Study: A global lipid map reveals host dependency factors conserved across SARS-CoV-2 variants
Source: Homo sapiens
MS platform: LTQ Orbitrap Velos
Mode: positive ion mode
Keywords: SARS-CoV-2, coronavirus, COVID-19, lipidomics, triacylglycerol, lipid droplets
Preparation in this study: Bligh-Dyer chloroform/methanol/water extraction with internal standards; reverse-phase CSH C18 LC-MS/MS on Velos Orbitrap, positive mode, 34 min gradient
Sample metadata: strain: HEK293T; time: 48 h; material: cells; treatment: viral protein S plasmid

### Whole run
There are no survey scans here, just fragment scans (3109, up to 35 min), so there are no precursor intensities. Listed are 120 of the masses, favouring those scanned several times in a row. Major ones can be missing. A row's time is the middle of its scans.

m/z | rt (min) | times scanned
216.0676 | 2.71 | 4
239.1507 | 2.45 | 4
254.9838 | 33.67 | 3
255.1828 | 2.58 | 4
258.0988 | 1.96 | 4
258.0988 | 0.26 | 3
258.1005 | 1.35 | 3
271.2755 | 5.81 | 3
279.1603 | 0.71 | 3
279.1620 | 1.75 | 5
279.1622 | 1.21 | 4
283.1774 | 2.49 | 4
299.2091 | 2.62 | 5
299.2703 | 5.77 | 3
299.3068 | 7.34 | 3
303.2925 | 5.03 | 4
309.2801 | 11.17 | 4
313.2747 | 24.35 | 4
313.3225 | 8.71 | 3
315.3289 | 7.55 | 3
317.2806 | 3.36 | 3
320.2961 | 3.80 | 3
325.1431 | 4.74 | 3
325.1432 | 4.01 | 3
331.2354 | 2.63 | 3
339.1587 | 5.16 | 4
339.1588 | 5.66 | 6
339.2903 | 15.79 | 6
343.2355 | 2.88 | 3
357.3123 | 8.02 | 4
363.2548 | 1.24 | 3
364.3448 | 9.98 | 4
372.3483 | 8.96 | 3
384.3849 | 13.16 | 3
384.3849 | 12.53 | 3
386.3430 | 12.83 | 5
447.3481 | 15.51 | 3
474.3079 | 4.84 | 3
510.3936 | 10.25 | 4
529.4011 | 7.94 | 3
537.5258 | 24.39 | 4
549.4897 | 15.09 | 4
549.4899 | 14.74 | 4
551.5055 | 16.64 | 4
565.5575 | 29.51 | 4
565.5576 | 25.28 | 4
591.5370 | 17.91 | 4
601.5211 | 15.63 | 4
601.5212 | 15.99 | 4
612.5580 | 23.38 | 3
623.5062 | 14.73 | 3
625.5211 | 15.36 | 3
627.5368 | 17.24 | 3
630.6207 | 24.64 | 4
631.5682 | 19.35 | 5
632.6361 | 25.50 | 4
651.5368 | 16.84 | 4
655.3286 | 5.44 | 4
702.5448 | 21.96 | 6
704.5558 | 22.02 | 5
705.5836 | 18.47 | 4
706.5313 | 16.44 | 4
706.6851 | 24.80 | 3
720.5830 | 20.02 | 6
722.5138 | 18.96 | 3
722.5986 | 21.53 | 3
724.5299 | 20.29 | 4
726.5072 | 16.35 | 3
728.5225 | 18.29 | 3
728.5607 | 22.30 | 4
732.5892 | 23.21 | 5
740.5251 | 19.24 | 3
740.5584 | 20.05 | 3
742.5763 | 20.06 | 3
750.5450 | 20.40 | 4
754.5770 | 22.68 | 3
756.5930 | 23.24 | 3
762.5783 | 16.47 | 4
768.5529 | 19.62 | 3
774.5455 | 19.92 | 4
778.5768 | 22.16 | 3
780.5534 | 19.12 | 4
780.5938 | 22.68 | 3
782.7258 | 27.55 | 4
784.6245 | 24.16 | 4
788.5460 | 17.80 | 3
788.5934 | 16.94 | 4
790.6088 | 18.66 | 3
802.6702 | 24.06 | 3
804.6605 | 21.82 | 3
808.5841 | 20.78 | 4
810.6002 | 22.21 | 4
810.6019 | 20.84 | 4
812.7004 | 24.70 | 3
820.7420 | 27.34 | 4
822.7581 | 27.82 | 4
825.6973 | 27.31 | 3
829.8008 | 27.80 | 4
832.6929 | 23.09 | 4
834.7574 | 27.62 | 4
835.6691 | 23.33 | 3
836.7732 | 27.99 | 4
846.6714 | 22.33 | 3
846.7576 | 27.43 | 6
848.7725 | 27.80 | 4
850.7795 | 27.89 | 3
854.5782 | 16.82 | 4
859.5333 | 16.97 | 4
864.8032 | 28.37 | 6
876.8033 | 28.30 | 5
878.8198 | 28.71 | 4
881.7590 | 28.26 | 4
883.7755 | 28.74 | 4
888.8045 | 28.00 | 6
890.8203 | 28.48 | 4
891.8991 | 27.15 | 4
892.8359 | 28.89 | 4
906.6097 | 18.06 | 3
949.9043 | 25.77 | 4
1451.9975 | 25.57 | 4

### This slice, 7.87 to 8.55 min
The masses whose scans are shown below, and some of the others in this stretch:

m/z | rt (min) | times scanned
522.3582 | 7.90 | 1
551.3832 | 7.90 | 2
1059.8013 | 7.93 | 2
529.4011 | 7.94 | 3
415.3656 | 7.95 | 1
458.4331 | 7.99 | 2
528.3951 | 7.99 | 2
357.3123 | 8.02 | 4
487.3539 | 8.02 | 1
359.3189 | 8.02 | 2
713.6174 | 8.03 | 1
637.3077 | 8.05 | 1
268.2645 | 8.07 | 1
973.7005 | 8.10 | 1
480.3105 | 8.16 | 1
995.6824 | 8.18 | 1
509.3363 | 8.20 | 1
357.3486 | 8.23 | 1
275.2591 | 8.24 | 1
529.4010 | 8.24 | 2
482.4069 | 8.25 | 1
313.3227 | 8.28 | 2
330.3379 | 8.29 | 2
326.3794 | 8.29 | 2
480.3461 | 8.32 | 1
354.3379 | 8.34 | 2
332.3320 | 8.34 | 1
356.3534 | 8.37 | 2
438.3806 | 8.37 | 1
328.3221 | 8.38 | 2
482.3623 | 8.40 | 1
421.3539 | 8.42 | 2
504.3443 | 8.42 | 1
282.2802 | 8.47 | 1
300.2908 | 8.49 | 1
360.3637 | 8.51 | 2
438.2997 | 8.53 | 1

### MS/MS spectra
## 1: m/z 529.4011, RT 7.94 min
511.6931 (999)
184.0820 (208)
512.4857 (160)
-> Best ion formula, uncertain: C32H53N2O4+. This scan alone may not settle the call. Some main peaks are unassigned, so the spectrum may be mixed.

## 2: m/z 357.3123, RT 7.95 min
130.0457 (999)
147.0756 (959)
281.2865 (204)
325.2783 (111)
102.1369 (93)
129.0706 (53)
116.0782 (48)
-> Best ion formula, uncertain: C20H41N2O3+.

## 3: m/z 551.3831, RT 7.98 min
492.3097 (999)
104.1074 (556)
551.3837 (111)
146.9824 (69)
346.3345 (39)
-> Best ion formula, uncertain: C32H52N2NaO4+. This ion alone may not settle the call.
Peak assignments: 551.3837 = precursor; 492.3097 = C29H43NNaO4+ (C3H9N lost); 104.1074 = C5H14NO+

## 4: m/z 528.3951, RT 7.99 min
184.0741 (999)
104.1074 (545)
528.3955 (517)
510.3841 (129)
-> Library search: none. Formula: undetermined. Mass differences fit H2O to 510.3841. Low-mass fragments fit 104.1074 C5H14NO+.

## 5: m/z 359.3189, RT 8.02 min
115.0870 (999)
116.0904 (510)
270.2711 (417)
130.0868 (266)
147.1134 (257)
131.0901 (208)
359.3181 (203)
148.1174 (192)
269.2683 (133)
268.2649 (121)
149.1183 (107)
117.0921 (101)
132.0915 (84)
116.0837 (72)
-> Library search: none. Formula: undetermined. Low-mass fragments fit 149.1183 C7H17O3+, 147.1134 C6H15N2O2+, 130.0868 C6H12NO2+, 115.0870 C5H11N2O+.

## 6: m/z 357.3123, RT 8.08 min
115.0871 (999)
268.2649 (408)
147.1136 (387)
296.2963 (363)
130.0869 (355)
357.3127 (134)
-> Likely formula C20H40N2O3 ([M+H]+, ion C20H41N2O3+). Class: Carboxylic acids and derivatives.
Chance of each structure for C20H40N2O3 [M+H]+: 24% N6-myristoyl lysine, CCCCCCCCCCCCCC(=O)NCCCCC(N)C(=O)O; 13% 2,5-diaminopentanoic acid pentadecanoic acid, CCCCCCCCCCCCCCC(=O)NC(CCCN)C(=O)O; 13% Lys-C14:0, CCCCCCCCCCCCCC(=O)NC(CCCCN)C(=O)O; 50% other
Peak assignments: 357.3127 = precursor; 296.2963 = C19H38NO+ (CH3NO2 lost); 268.2649 = C17H34NO+ (C3H7NO2 lost); 147.1136 = C6H15N2O2+; 130.0869 = C6H12NO2+; 115.0871 = C5H11N2O+

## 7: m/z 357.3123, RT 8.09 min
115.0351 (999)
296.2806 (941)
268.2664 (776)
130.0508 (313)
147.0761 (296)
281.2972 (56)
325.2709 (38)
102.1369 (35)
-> Composition C20H41N2O3+; not identified further. This scan alone may not settle the call. Some main peaks are unassigned, so the spectrum may be mixed.

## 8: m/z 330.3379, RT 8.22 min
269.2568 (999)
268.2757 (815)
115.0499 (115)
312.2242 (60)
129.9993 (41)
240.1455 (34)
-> Best ion formula, uncertain: C20H44NO2+. Some main peaks are unassigned, so the spectrum may be mixed.

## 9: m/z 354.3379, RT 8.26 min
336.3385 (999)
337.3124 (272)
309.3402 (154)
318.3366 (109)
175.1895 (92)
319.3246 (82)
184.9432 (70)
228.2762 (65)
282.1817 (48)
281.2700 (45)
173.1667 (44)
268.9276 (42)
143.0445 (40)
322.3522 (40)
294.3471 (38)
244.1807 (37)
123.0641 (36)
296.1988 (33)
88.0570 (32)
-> Best ion formula, uncertain: C22H44NO2+. Some main peaks are unassigned, so the spectrum may be mixed.

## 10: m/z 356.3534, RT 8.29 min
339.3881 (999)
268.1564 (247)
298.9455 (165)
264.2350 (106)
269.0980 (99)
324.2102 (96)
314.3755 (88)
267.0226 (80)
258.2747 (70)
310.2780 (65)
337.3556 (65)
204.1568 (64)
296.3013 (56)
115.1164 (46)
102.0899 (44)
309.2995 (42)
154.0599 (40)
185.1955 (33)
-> Composition C22H46NO2+; not identified further. Some main peaks are unassigned, so the spectrum may be mixed.

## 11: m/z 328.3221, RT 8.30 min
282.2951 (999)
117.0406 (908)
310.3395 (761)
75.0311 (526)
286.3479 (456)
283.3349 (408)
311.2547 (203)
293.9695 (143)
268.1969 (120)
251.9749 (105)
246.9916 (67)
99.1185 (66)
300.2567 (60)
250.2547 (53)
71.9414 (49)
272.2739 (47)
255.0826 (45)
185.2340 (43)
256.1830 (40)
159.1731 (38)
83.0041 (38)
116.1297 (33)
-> Best ion formula, uncertain: C20H42NO2+. Some main peaks are unassigned, so the spectrum may be mixed.

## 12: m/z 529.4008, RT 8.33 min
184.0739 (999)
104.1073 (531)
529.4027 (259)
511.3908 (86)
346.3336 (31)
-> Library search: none. Ranked ion formulas (unconfirmed): C32H53N2O4+, score 0.77. Assuming C32H53N2O4+: fragment formulas: 511.3908 C32H51N2O3+, 104.1073 C5H14NO+.

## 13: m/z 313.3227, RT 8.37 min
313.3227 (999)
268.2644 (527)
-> Likely formula C19H40N2O ([M+H]+, ion C19H41N2O+). This scan alone may not settle the call.
Chance of each structure for C19H40N2O [M+H]+: 39% N-[3-(dimethylamino)propyl]tetradecanamide, CCCCCCCCCCCCCC(=O)NCCCN(C)C; 5% N-[3-(dimethylamino)propyl]-2-hexyloctanamide, CCCCCCC(CCCCCC)C(=O)NCCCN(C)C; 4% N-[2-(dimethylamino)ethyl]-N-methyltetradecanamide, CCCCCCCCCCCCCC(=O)N(C)CCN(C)C; 4% N-[2-(dimethylamino)ethyl]pentadecanamide, CCCCCCCCCCCCCCC(=O)NCCN(C)C; 48% other
Peak assignments: 313.3227 = precursor; 268.2644 = C17H34NO+ (C2H7N lost)

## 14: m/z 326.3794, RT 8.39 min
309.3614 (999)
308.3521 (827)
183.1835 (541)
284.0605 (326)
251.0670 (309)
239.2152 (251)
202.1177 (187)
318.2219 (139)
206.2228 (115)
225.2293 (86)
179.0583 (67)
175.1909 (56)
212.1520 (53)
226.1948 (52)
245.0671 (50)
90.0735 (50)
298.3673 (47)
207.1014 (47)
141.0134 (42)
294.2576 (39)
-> Best ion formula, uncertain: C22H48N+. This scan alone may not settle the call. Some main peaks are unassigned, so the spectrum may be mixed.

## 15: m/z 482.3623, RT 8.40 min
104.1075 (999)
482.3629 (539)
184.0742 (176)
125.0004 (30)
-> Likely the lipid LPC O-16:0 (C24H52NO6P, [M+H]+).
Peak assignments: 482.3629 = precursor; 184.0742 = C5H15NO4P+; 104.1075 = C5H14NO+

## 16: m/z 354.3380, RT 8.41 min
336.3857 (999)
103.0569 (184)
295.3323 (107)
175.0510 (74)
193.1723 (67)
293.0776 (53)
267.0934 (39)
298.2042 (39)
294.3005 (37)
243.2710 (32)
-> Best ion formula, uncertain: C22H44NO2+. This scan alone may not settle the call. Some main peaks are unassigned, so the spectrum may be mixed.

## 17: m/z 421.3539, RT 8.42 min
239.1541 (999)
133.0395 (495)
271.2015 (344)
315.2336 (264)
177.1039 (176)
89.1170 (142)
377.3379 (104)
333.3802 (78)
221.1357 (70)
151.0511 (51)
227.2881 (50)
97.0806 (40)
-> Composition C23H49O6+; not identified further. This scan alone may not settle the call. Some main peaks are unassigned, so the spectrum may be mixed.

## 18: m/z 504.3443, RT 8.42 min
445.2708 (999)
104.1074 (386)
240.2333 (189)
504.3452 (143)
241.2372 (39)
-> Comes out with scan 15, and together they fit one molecule, C24H52NO6P, as [M+H]+ there and [M+Na]+ here. That would make the ion C24H52NNaO6P+.
Peak assignments: 504.3452 = precursor; 445.2708 = C21H43NaO6P+ (C3H9N lost); 240.2333 = C15H30NO+; 104.1074 = C5H14NO+

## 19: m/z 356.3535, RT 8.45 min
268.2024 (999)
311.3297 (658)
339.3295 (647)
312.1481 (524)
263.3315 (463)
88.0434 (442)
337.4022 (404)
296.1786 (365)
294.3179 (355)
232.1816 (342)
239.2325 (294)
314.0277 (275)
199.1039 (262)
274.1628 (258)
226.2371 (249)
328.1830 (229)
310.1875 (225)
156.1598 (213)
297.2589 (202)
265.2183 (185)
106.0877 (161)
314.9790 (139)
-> Composition C22H46NO2+; not identified further. Some main peaks are unassigned, so the spectrum may be mixed.

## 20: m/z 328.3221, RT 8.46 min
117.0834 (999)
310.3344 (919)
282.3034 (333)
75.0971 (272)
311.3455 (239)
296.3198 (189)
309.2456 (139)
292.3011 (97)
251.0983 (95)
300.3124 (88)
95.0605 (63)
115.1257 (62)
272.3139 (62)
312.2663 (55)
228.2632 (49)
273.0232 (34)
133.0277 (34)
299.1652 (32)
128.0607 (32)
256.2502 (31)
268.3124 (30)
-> Best ion formula, uncertain: C20H42NO2+. Some main peaks are unassigned, so the spectrum may be mixed.

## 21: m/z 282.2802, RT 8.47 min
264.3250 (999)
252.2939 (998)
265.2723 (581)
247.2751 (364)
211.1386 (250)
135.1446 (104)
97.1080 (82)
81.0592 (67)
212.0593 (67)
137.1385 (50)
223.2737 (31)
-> Best ion formula, uncertain: C18H36NO+. This scan alone may not settle the call. Some main peaks are unassigned, so the spectrum may be mixed.

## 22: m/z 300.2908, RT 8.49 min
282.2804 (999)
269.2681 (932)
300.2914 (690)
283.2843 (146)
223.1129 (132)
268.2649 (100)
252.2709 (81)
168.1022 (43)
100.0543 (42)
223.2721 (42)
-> Likely formula C18H37NO2 ([M+H]+, ion C18H38NO2+).

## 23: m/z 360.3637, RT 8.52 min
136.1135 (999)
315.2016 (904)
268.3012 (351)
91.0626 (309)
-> Best ion formula, uncertain: C25H46N+.
Peak assignments: 268.3012 = C18H38N+ (C7H8 lost); 136.1135 = C9H14N+

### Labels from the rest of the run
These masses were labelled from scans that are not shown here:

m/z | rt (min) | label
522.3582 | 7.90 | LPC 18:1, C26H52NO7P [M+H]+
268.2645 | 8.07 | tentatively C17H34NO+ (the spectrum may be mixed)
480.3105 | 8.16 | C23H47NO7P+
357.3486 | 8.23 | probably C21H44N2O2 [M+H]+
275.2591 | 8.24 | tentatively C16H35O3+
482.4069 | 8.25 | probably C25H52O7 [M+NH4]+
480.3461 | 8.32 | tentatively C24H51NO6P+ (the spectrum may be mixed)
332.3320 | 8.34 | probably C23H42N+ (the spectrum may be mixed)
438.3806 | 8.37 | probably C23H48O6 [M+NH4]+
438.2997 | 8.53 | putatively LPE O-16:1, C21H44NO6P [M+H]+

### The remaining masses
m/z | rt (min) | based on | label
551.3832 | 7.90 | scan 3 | tentatively C32H52N2NaO4+
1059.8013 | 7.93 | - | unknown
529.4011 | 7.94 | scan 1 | tentatively C32H53N2O4+ (the spectrum may be mixed)
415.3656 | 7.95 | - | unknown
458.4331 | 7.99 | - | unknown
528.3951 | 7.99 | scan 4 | unknown
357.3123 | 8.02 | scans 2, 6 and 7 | probably C20H40N2O3 [M+H]+
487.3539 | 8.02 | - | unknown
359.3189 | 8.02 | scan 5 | unknown
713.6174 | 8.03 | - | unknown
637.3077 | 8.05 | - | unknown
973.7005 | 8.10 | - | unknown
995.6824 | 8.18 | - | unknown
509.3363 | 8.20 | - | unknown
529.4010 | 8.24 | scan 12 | unknown
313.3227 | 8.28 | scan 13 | probably C19H40N2O [M+H]+
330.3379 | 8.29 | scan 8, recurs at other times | tentatively C20H44NO2+ (the spectrum may be mixed) (perhaps background, or a peak's tail)
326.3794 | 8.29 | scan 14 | tentatively C22H48N+ (the spectrum may be mixed)
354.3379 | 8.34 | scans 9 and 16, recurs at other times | tentatively C22H44NO2+ (the spectrum may be mixed) (perhaps background, or a peak's tail)
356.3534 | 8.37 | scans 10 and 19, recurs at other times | probably C22H46NO2+ (the spectrum may be mixed) (perhaps background, or a peak's tail)
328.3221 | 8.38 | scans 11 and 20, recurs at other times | tentatively C20H42NO2+ (the spectrum may be mixed) (perhaps background, or a peak's tail)
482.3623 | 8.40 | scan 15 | likely LPC O-16:0, C24H52NO6P [M+H]+
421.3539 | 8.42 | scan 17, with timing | probably [M+H]+ of the molecule that gives 438.3806 (C23H48O6)
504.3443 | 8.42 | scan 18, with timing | probably [M+Na]+ of the molecule that gives 482.3623 (likely LPC O-16:0)
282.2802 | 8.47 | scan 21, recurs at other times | tentatively C18H36NO+ (the spectrum may be mixed) (perhaps background, or a peak's tail)
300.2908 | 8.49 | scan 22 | probably C18H37NO2 [M+H]+
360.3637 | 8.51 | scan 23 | tentatively C25H46N+

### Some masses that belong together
- At 8.37 min, 2 masses probably come from one molecule, C23H48O6: 438.3806 [M+NH4]+ and 421.3539 [M+H]+.
- At 8.40 min, 2 masses probably come from one molecule, likely LPC O-16:0 (C24H52NO6P): 482.3623 [M+H]+ and 504.3443 [M+Na]+.